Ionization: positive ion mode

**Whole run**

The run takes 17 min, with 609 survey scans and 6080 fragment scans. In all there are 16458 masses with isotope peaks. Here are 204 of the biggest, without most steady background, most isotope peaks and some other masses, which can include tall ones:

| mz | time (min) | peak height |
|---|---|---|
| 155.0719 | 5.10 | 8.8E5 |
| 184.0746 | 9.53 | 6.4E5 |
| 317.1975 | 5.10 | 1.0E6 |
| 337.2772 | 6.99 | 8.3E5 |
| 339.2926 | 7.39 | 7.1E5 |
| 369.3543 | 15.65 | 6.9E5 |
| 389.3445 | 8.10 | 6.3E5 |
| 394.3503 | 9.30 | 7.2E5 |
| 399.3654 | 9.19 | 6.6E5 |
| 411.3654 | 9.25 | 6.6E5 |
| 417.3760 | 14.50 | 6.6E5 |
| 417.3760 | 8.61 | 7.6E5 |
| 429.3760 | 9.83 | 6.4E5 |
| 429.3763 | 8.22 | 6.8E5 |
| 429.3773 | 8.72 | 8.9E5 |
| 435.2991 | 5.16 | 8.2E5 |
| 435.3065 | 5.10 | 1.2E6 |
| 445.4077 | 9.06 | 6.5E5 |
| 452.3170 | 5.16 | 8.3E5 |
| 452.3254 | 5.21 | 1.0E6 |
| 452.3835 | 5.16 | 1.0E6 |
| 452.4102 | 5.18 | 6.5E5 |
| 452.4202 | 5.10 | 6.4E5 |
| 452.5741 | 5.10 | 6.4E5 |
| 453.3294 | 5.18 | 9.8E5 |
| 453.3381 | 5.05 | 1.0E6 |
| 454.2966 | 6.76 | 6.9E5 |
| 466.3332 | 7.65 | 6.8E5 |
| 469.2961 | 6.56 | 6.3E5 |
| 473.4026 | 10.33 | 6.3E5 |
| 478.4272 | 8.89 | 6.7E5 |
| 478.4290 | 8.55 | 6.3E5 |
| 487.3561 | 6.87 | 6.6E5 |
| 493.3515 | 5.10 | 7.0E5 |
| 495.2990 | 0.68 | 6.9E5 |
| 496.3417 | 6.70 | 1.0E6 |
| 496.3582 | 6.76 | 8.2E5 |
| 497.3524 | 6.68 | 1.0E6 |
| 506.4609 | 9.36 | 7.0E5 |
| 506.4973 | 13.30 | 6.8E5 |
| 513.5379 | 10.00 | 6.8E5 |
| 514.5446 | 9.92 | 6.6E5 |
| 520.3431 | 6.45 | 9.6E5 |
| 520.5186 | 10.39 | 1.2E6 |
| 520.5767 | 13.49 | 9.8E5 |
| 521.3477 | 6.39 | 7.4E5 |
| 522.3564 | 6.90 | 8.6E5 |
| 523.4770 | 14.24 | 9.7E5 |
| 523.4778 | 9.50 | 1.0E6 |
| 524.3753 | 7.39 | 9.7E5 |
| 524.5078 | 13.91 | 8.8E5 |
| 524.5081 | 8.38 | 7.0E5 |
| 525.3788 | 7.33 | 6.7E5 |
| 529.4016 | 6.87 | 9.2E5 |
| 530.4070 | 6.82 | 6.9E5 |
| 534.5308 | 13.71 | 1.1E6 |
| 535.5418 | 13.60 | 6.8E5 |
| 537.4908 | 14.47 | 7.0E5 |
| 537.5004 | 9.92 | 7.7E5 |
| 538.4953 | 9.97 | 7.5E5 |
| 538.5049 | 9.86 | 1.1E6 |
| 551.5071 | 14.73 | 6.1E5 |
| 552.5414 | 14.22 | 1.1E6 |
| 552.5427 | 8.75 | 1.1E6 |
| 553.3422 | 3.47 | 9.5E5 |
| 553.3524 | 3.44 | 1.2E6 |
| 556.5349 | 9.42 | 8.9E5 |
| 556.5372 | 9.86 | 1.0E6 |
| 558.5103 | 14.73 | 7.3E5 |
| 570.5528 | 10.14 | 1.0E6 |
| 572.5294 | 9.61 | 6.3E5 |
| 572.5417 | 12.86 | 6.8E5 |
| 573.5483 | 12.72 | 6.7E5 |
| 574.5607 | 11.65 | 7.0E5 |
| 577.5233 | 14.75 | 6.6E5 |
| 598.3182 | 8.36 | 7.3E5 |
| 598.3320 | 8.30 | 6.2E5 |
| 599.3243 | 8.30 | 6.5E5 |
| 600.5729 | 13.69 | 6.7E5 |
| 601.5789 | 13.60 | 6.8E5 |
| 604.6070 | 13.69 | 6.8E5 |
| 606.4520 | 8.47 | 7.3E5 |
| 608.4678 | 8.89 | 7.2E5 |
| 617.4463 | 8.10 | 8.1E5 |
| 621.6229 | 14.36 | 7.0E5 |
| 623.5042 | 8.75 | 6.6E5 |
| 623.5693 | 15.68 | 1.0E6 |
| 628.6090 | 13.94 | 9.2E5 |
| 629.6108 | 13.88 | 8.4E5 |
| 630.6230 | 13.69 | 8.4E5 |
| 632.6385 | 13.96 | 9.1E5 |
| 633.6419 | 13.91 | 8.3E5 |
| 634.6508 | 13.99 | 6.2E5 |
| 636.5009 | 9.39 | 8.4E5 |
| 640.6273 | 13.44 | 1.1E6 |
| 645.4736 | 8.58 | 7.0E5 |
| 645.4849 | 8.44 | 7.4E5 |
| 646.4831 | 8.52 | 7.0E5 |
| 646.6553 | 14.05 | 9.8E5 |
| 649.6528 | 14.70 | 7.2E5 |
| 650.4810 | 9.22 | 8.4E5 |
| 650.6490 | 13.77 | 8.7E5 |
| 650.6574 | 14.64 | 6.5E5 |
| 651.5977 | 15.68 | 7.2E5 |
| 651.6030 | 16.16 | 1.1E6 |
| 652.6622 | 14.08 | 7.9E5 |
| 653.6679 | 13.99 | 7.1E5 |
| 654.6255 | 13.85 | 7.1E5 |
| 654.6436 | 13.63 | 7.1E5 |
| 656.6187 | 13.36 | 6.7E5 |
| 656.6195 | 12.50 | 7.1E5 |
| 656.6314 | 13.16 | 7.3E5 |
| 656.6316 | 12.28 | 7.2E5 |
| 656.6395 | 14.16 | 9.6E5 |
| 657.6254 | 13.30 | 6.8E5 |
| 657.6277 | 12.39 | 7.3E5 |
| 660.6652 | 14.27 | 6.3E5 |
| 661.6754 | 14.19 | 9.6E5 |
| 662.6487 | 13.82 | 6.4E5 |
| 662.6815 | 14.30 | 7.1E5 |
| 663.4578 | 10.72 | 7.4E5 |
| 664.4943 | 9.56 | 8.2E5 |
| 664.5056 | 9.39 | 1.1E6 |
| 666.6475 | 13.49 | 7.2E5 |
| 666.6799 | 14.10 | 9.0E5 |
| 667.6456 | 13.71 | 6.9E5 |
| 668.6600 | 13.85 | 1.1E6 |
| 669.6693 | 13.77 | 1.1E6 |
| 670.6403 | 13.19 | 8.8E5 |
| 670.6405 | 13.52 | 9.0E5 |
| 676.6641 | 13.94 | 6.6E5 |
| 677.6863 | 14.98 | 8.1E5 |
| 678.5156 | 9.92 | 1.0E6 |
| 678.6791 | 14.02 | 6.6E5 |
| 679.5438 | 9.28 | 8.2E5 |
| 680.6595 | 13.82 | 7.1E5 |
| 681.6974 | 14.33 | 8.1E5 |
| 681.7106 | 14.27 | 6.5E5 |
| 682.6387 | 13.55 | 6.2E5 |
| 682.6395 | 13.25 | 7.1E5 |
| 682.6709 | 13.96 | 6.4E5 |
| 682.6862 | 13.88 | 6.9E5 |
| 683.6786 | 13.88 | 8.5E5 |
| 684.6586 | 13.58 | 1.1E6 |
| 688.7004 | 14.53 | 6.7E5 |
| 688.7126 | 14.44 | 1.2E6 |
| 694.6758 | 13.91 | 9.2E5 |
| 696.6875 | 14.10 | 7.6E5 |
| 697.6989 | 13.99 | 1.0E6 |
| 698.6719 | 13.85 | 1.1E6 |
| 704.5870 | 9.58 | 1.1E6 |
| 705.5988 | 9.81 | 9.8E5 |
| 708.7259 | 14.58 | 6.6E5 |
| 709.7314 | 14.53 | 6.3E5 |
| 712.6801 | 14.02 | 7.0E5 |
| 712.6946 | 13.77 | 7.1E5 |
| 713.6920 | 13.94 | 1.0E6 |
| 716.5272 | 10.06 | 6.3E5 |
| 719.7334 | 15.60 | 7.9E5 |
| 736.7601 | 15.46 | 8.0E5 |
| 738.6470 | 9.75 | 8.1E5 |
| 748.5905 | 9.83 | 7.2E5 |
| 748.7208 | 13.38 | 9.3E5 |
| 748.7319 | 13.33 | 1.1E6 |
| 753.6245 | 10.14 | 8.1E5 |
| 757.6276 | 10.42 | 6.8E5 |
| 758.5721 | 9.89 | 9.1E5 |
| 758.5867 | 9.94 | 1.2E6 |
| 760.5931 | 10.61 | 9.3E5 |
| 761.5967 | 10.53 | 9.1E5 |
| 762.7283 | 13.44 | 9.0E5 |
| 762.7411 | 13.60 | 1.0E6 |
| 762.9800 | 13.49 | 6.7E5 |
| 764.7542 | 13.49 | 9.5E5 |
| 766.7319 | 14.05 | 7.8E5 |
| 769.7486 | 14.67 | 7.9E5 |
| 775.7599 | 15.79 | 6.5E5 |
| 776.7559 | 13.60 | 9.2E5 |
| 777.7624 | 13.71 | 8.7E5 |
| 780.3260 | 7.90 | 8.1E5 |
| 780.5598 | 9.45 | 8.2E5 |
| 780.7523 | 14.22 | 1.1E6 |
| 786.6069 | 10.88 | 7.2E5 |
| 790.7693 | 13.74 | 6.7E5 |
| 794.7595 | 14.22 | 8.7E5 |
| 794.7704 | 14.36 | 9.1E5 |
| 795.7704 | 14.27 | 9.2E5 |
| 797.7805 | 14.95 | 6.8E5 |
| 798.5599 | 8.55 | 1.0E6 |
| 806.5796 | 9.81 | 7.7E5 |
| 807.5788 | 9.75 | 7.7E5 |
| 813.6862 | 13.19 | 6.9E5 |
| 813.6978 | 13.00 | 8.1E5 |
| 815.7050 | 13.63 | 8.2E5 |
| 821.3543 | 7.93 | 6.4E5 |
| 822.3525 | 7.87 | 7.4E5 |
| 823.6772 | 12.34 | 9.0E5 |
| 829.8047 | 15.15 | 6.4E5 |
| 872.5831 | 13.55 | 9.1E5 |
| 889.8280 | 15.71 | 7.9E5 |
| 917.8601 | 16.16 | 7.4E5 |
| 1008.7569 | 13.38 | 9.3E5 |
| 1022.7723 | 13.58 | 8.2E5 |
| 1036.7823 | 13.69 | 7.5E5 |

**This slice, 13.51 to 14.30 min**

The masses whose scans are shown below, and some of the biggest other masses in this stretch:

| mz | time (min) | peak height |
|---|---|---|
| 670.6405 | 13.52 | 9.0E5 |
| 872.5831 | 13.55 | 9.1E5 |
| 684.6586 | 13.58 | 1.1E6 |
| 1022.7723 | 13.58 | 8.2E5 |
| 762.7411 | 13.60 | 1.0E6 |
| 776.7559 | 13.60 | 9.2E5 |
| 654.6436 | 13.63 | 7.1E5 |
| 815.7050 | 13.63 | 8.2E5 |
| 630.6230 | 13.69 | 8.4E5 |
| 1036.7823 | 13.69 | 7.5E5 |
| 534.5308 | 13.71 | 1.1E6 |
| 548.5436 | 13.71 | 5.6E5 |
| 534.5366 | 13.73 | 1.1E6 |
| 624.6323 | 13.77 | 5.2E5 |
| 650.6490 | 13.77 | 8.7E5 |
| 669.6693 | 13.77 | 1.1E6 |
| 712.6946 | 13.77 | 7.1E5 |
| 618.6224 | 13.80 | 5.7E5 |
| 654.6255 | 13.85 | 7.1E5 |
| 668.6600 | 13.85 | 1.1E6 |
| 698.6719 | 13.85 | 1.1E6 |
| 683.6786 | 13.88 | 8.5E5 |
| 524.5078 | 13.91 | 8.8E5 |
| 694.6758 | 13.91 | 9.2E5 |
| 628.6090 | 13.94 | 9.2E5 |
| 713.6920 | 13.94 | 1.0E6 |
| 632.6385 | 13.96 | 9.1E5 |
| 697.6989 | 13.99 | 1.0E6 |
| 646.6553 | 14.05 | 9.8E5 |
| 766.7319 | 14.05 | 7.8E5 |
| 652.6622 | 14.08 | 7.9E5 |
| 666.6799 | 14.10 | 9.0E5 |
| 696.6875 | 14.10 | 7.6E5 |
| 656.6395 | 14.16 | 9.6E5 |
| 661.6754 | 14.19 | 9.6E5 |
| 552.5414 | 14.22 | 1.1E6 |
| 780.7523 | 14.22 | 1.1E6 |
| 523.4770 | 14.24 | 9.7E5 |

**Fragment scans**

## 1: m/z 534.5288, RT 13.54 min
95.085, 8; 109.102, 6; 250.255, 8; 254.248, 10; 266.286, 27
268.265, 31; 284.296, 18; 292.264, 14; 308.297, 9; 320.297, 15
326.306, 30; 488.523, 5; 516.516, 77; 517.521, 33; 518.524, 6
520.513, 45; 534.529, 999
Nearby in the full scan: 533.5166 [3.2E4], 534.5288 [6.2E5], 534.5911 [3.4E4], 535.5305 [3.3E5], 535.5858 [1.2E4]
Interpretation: The ion is C35H68NO2+. (p = 0.95). Likely class: Sphingolipids.
Annotated peaks: 534.529: C35H68NO2+ (precursor) | 520.513: C34H66NO2+ loss of CH2 | 516.516: C35H66NO+ loss of H2O | 488.523: C34H66N+ loss of CH2O2 | 326.306: C20H40NO2+ | 320.297: C21H38NO+ | 308.297: C20H38NO+ | 292.264: C19H34NO+ | 284.296: C18H38NO+ | 268.265: C17H34NO+ | 266.286: C18H36N+ | 254.248: C16H32NO+ | 250.255: C17H32N+ | 109.102: C8H13+ | 95.085: C7H11+

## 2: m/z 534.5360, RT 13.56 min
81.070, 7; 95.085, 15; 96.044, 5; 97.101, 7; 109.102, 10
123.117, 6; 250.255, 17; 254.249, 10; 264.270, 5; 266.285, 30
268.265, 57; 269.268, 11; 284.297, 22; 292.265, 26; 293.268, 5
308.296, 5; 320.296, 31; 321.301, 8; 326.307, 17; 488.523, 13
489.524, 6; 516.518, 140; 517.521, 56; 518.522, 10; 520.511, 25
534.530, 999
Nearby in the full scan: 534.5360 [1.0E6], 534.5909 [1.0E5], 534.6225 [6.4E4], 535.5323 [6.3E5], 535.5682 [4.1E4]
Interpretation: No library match. No confident formula. Fragments with one fitting formula: 109.102 C8H13+, 97.101 C7H13+, 95.085 C7H11+, 81.070 C6H9+.

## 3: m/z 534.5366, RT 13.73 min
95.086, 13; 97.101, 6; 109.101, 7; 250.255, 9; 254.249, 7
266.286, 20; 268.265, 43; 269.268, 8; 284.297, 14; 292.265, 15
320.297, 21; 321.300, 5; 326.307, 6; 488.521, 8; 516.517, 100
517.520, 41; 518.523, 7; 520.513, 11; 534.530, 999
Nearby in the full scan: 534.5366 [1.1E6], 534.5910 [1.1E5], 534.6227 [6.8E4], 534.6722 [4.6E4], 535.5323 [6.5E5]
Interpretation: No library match. No confident formula. Fragments with one fitting formula: 109.101 C8H13+, 97.101 C7H13+, 95.086 C7H11+.

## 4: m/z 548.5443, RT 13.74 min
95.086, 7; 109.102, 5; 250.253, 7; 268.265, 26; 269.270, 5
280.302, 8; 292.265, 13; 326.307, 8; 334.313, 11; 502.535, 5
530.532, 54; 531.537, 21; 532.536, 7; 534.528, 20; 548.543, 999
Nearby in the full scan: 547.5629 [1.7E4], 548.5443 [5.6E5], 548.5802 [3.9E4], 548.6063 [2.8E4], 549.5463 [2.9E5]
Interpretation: Best ion formula, uncertain: C36H70NO2+. (p = 0.79).
Annotated peaks: 548.543: C36H70NO2+ (precursor) | 534.528: C35H68NO2+ loss of CH2 | 530.532: C36H68NO+ loss of H2O | 502.535: C35H68N+ loss of CH2O2 | 334.313: C22H40NO+ | 326.307: C20H40NO2+ | 292.265: C19H34NO+ | 280.302: C19H38N+ | 268.265: C17H34NO+ | 250.253: C17H32N+ | 109.102: C8H13+ | 95.086: C7H11+

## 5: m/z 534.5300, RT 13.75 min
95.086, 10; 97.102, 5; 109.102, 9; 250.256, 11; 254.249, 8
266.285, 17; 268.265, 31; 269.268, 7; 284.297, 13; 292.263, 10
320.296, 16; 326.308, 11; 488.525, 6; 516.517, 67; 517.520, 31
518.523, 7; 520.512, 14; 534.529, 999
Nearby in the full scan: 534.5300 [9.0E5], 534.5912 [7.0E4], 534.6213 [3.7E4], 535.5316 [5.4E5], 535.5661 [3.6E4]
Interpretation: Comes out with scan 4, whose fragments include this mass, so it may be a piece broken off in the ion source. From this scan alone: The ion is C35H68NO2+. (p = 0.95). Likely class: Sphingolipids.
Annotated peaks: 534.529: C35H68NO2+ (precursor) | 520.512: C34H66NO2+ loss of CH2 | 516.517: C35H66NO+ loss of H2O | 326.308: C20H40NO2+ | 320.296: C21H38NO+ | 292.263: C19H34NO+ | 284.297: C18H38NO+ | 268.265: C17H34NO+ | 266.285: C18H36N+ | 254.249: C16H32NO+ | 109.102: C8H13+ | 97.102: C7H13+ | 95.086: C7H11+

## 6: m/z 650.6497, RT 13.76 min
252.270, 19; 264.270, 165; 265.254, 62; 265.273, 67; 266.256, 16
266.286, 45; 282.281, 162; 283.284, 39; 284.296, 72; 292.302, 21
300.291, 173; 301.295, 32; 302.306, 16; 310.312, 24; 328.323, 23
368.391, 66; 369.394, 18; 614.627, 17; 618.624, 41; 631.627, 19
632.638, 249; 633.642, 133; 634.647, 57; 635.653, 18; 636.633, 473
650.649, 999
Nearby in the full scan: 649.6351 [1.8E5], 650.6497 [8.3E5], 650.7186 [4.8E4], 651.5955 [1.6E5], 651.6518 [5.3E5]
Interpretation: Cer 18:1;O2/24:0, C42H83NO3, [M+H]+; ceramide by its class-specific fragments.
Annotated peaks: 650.649: C42H84NO3+ (precursor) | 636.633: C41H82NO3+ loss of CH2 | 632.638: C42H82NO2+ loss of H2O | 618.624: C41H80NO2+ loss of CH4O | 368.391: C24H50NO+ | 328.323: C20H42NO2+ | 310.312: C20H40NO+ | 300.291: C18H38NO2+ | 292.302: C20H38N+ | 284.296: C18H38NO+ | 282.281: C18H36NO+ | 266.286: C18H36N+ | 265.254: C18H33O+ | 264.270: C18H34N+

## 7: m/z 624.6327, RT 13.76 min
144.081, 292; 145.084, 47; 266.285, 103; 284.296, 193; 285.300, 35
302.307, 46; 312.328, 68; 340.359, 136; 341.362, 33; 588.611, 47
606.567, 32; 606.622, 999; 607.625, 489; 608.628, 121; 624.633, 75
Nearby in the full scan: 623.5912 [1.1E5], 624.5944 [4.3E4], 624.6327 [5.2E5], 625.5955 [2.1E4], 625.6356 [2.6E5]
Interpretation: Best ion formula, uncertain: C40H82NO3+. This spectrum alone may not be enough to confirm it. (p = 0.78).
Annotated peaks: 624.633: C40H82NO3+ (precursor) | 606.622: C40H80NO2+ loss of H2O | 588.611: C40H78NO+ loss of 2 H2O | 340.359: C22H46NO+ | 312.328: C20H42NO+ | 302.307: C18H40NO2+ | 284.296: C18H38NO+ | 266.285: C18H36N+

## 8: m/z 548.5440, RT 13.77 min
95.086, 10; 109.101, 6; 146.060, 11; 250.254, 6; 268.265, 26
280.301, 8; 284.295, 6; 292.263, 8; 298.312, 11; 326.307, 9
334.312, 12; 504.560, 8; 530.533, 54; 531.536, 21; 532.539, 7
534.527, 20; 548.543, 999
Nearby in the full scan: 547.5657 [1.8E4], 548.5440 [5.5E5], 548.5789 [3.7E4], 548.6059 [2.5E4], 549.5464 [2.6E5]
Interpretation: Best ion formula, uncertain: C36H70NO2+. (p = 0.79).
Annotated peaks: 548.543: C36H70NO2+ (precursor) | 534.527: C35H68NO2+ loss of CH2 | 530.533: C36H68NO+ loss of H2O | 334.312: C22H40NO+ | 326.307: C20H40NO2+ | 298.312: C19H40NO+ | 292.263: C19H34NO+ | 284.295: C18H38NO+ | 280.301: C19H38N+ | 268.265: C17H34NO+ | 250.254: C17H32N+ | 109.101: C8H13+ | 95.086: C7H11+

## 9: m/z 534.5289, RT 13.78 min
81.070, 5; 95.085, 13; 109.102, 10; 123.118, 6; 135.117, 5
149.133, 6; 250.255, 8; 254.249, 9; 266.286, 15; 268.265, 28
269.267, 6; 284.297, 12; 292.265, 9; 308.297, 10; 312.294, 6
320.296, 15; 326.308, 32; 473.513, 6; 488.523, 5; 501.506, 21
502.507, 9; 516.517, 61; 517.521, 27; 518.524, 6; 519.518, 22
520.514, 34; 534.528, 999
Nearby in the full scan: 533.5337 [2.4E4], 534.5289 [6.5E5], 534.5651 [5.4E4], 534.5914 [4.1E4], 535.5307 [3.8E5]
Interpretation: Comes out with scan 4, whose fragments include this mass, so it may be a piece broken off in the ion source. From this scan alone: The ion is C35H68NO2+. (p = 0.95). Likely class: Sphingolipids.
Annotated peaks: 534.528: C35H68NO2+ (precursor) | 520.514: C34H66NO2+ loss of CH2 | 516.517: C35H66NO+ loss of H2O | 488.523: C34H66N+ loss of CH2O2 | 326.308: C20H40NO2+ | 320.296: C21H38NO+ | 308.297: C20H38NO+ | 292.265: C19H34NO+ | 284.297: C18H38NO+ | 268.265: C17H34NO+ | 266.286: C18H36N+ | 254.249: C16H32NO+ | 250.255: C17H32N+ | 149.133: C11H17+ | 135.117: C10H15+ | 123.118: C9H15+ | 109.102: C8H13+ | 95.085: C7H11+ | 81.070: C6H9+

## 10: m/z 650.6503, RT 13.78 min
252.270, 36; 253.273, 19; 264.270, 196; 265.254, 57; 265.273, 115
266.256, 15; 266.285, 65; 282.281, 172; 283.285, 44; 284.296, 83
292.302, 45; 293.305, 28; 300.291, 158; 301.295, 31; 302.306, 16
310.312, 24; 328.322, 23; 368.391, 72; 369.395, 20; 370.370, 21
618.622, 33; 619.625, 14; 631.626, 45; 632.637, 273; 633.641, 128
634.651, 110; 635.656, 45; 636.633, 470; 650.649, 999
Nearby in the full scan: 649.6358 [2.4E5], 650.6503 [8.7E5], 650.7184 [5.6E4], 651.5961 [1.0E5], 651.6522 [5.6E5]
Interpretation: [M+H]+ of Cer 18:1;O2/24:0, C42H83NO3 (rule-based lipid annotation).
Annotated peaks: 650.649: C42H84NO3+ (precursor) | 636.633: C41H82NO3+ loss of CH2 | 632.637: C42H82NO2+ loss of H2O | 618.622: C41H80NO2+ loss of CH4O | 370.370: C23H48NO2+ | 368.391: C24H50NO+ | 328.322: C20H42NO2+ | 310.312: C20H40NO+ | 300.291: C18H38NO2+ | 292.302: C20H38N+ | 284.296: C18H38NO+ | 282.281: C18H36NO+ | 266.285: C18H36N+ | 265.254: C18H33O+ | 264.270: C18H34N+ | 252.270: C17H34N+

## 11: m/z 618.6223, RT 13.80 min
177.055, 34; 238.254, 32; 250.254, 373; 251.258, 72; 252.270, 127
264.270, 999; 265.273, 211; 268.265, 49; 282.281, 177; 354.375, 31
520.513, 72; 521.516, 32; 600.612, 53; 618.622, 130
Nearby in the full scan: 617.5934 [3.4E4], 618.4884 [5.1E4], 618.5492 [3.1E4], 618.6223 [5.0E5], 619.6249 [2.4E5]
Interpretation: Cer 41:1;O2, C41H81NO3, [M+H-H2O]+; ceramide by its class-specific fragments.
Annotated peaks: 618.622: C41H80NO2+ (precursor) | 600.612: C41H78NO+ loss of H2O | 520.513: C34H66NO2+ loss of C7H14 | 282.281: C18H36NO+ | 268.265: C17H34NO+ | 264.270: C18H34N+ | 252.270: C17H34N+ | 250.254: C17H32N+

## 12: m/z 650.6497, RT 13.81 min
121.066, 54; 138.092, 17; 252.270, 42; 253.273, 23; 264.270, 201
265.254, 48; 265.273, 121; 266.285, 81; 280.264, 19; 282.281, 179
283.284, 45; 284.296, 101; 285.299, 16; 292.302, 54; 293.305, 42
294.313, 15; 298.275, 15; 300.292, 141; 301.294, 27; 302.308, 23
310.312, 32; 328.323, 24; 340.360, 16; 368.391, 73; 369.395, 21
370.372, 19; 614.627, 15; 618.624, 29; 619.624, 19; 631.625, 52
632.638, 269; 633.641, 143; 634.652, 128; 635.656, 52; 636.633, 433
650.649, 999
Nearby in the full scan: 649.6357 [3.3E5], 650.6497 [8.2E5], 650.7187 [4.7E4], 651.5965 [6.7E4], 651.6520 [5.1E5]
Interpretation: Cer 18:1;O2/24:0, C42H83NO3, [M+H]+; ceramide by its class-specific fragments.
Annotated peaks: 650.649: C42H84NO3+ (precursor) | 636.633: C41H82NO3+ loss of CH2 | 632.638: C42H82NO2+ loss of H2O | 618.624: C41H80NO2+ loss of CH4O | 370.372: C23H48NO2+ | 368.391: C24H50NO+ | 328.323: C20H42NO2+ | 310.312: C20H40NO+ | 302.308: C18H40NO2+ | 300.292: C18H38NO2+ | 292.302: C20H38N+ | 284.296: C18H38NO+ | 282.281: C18H36NO+ | 280.264: C18H34NO+ | 266.285: C18H36N+ | 265.254: C18H33O+ | 264.270: C18H34N+ | 252.270: C17H34N+ | 121.066: C8H9O+

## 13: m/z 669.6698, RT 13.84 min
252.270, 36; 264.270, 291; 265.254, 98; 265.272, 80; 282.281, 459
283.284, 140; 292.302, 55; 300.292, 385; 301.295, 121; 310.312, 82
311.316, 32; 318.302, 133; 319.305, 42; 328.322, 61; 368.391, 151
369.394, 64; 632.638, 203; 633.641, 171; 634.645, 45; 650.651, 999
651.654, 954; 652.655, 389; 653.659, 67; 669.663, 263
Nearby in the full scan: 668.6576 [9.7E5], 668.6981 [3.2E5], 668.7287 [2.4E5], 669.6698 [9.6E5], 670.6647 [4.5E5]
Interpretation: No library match. Formula candidates: C45H85N2O+ 0.25.

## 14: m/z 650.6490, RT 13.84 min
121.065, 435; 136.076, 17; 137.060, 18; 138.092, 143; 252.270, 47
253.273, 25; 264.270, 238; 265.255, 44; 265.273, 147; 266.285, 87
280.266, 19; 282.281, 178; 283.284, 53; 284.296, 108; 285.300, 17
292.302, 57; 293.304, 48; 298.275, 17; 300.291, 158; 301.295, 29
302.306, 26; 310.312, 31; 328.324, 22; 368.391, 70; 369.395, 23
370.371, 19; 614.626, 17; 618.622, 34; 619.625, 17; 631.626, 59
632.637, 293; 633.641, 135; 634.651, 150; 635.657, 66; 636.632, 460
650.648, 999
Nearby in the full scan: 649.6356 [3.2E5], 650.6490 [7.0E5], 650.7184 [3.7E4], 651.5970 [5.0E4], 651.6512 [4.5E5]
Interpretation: [M+H]+ of Cer 18:1;O2/24:0, C42H83NO3 (rule-based lipid annotation). Double-bond positions are not determined.
Annotated peaks: 650.648: C42H84NO3+ (precursor) | 636.632: C41H82NO3+ loss of CH2 | 632.637: C42H82NO2+ loss of H2O | 618.622: C41H80NO2+ loss of CH4O | 370.371: C23H48NO2+ | 368.391: C24H50NO+ | 328.324: C20H42NO2+ | 310.312: C20H40NO+ | 302.306: C18H40NO2+ | 300.291: C18H38NO2+ | 292.302: C20H38N+ | 284.296: C18H38NO+ | 282.281: C18H36NO+ | 280.266: C18H34NO+ | 266.285: C18H36N+ | 265.255: C18H33O+ | 264.270: C18H34N+ | 252.270: C17H34N+ | 138.092: C8H12NO+ | 121.065: C8H9O+

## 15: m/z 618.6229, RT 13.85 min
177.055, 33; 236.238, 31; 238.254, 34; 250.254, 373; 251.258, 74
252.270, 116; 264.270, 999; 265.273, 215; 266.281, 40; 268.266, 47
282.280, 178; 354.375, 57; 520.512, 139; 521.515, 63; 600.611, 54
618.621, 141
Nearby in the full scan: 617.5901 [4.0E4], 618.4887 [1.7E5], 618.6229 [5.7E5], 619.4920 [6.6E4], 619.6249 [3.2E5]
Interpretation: Lipid: Cer 41:1;O2 (C41H81NO3, [M+H-H2O]+).
Annotated peaks: 618.621: C41H80NO2+ (precursor) | 600.611: C41H78NO+ loss of H2O | 520.512: C34H66NO2+ loss of C7H14 | 354.375: C23H48NO+ | 282.280: C18H36NO+ | 268.266: C17H34NO+ | 264.270: C18H34N+ | 252.270: C17H34N+ | 250.254: C17H32N+

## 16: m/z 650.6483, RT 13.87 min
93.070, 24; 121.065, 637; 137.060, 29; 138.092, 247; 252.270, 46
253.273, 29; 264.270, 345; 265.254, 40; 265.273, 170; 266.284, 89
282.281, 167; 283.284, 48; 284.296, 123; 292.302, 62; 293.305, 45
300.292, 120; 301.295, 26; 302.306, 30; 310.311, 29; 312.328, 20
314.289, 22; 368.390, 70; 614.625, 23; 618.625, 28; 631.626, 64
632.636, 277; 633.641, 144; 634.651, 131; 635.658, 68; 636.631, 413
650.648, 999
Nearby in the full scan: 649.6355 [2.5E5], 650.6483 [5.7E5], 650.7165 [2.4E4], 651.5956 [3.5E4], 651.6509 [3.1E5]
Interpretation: Fragments are those of a ceramide. Mass fits Cer 18:1;O2/24:0, C42H83NO3, as [M+H]+. Double-bond positions are not determined.
Annotated peaks: 650.648: C42H84NO3+ (precursor) | 636.631: C41H82NO3+ loss of CH2 | 632.636: C42H82NO2+ loss of H2O | 368.390: C24H50NO+ | 310.311: C20H40NO+ | 302.306: C18H40NO2+ | 300.292: C18H38NO2+ | 292.302: C20H38N+ | 284.296: C18H38NO+ | 282.281: C18H36NO+ | 266.284: C18H36N+ | 265.254: C18H33O+ | 264.270: C18H34N+ | 252.270: C17H34N+ | 138.092: C8H12NO+ | 137.060: C8H9O2+ | 121.065: C8H9O+

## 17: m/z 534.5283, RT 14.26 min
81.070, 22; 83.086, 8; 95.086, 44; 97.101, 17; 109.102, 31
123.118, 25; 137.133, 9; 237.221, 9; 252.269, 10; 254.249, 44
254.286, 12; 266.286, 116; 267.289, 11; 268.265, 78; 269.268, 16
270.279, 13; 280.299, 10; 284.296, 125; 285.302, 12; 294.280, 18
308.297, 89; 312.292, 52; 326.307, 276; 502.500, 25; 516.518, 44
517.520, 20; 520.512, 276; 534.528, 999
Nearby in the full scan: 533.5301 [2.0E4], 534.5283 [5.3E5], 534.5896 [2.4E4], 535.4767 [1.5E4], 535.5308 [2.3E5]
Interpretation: This mass peaks at the same time as that of scan 4, which has this ion among its fragments, so it may be a piece formed before the scan. From this scan alone: The ion is C35H68NO2+. (p = 0.95). Likely class: Sphingolipids.
Annotated peaks: 534.528: C35H68NO2+ (precursor) | 520.512: C34H66NO2+ loss of CH2 | 516.518: C35H66NO+ loss of H2O | 502.500: C34H64NO+ loss of CH4O | 326.307: C20H40NO2+ | 312.292: C19H38NO2+ | 308.297: C20H38NO+ | 294.280: C19H36NO+ | 284.296: C18H38NO+ | 270.279: C17H36NO+ | 268.265: C17H34NO+ | 266.286: C18H36N+ | 254.286: C17H36N+ | 254.249: C16H32NO+ | 123.118: C9H15+ | 109.102: C8H13+ | 97.101: C7H13+ | 95.086: C7H11+ | 81.070: C6H9+

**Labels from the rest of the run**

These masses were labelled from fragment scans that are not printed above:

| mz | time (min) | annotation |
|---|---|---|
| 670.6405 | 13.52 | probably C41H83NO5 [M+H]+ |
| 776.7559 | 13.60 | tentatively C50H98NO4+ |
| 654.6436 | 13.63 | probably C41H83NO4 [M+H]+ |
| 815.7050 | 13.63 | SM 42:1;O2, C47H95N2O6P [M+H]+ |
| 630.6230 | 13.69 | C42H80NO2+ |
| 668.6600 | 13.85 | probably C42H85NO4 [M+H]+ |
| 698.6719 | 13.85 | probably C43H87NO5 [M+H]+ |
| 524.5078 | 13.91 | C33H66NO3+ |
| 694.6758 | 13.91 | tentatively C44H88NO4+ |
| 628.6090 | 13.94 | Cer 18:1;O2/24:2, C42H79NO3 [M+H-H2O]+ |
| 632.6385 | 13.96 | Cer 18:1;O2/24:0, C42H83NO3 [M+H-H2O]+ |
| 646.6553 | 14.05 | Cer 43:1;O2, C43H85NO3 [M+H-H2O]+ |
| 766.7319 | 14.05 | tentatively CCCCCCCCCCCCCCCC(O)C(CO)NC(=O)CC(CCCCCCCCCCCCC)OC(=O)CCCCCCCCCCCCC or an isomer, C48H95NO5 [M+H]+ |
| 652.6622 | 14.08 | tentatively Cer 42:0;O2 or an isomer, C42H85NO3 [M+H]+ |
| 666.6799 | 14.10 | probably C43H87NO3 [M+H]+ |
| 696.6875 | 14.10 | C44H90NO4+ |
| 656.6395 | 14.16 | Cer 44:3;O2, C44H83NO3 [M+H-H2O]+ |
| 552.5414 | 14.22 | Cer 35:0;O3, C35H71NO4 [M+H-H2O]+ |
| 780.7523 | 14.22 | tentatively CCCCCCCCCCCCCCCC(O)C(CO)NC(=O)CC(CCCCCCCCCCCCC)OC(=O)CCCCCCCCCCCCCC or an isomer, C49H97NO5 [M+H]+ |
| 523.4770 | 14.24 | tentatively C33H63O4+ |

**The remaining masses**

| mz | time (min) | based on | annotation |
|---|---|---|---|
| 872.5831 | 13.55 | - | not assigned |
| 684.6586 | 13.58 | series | likely a PEG-type polymer or detergent, in a series 44.026 Da apart in neutral mass |
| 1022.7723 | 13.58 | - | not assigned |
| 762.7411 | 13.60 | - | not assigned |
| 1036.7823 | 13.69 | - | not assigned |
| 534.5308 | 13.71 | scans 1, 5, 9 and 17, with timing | C35H68NO2+, probably an in-source fragment of the molecule that gives 548.5436 (tentatively C36H70NO2+) |
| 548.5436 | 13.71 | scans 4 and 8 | tentatively C36H70NO2+ |
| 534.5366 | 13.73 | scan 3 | not assigned |
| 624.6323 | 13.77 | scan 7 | tentatively C40H82NO3+ |
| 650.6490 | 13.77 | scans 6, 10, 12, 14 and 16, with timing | Cer 18:1;O2/24:0, C42H83NO3 [M+H]+, though it may just be [M+H-H2O]+ of the molecule that gives 668.6600 (C42H85NO4) |
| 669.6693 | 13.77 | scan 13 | not assigned |
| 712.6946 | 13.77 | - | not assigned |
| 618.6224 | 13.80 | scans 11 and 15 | Cer 41:1;O2, C41H81NO3 [M+H-H2O]+ |
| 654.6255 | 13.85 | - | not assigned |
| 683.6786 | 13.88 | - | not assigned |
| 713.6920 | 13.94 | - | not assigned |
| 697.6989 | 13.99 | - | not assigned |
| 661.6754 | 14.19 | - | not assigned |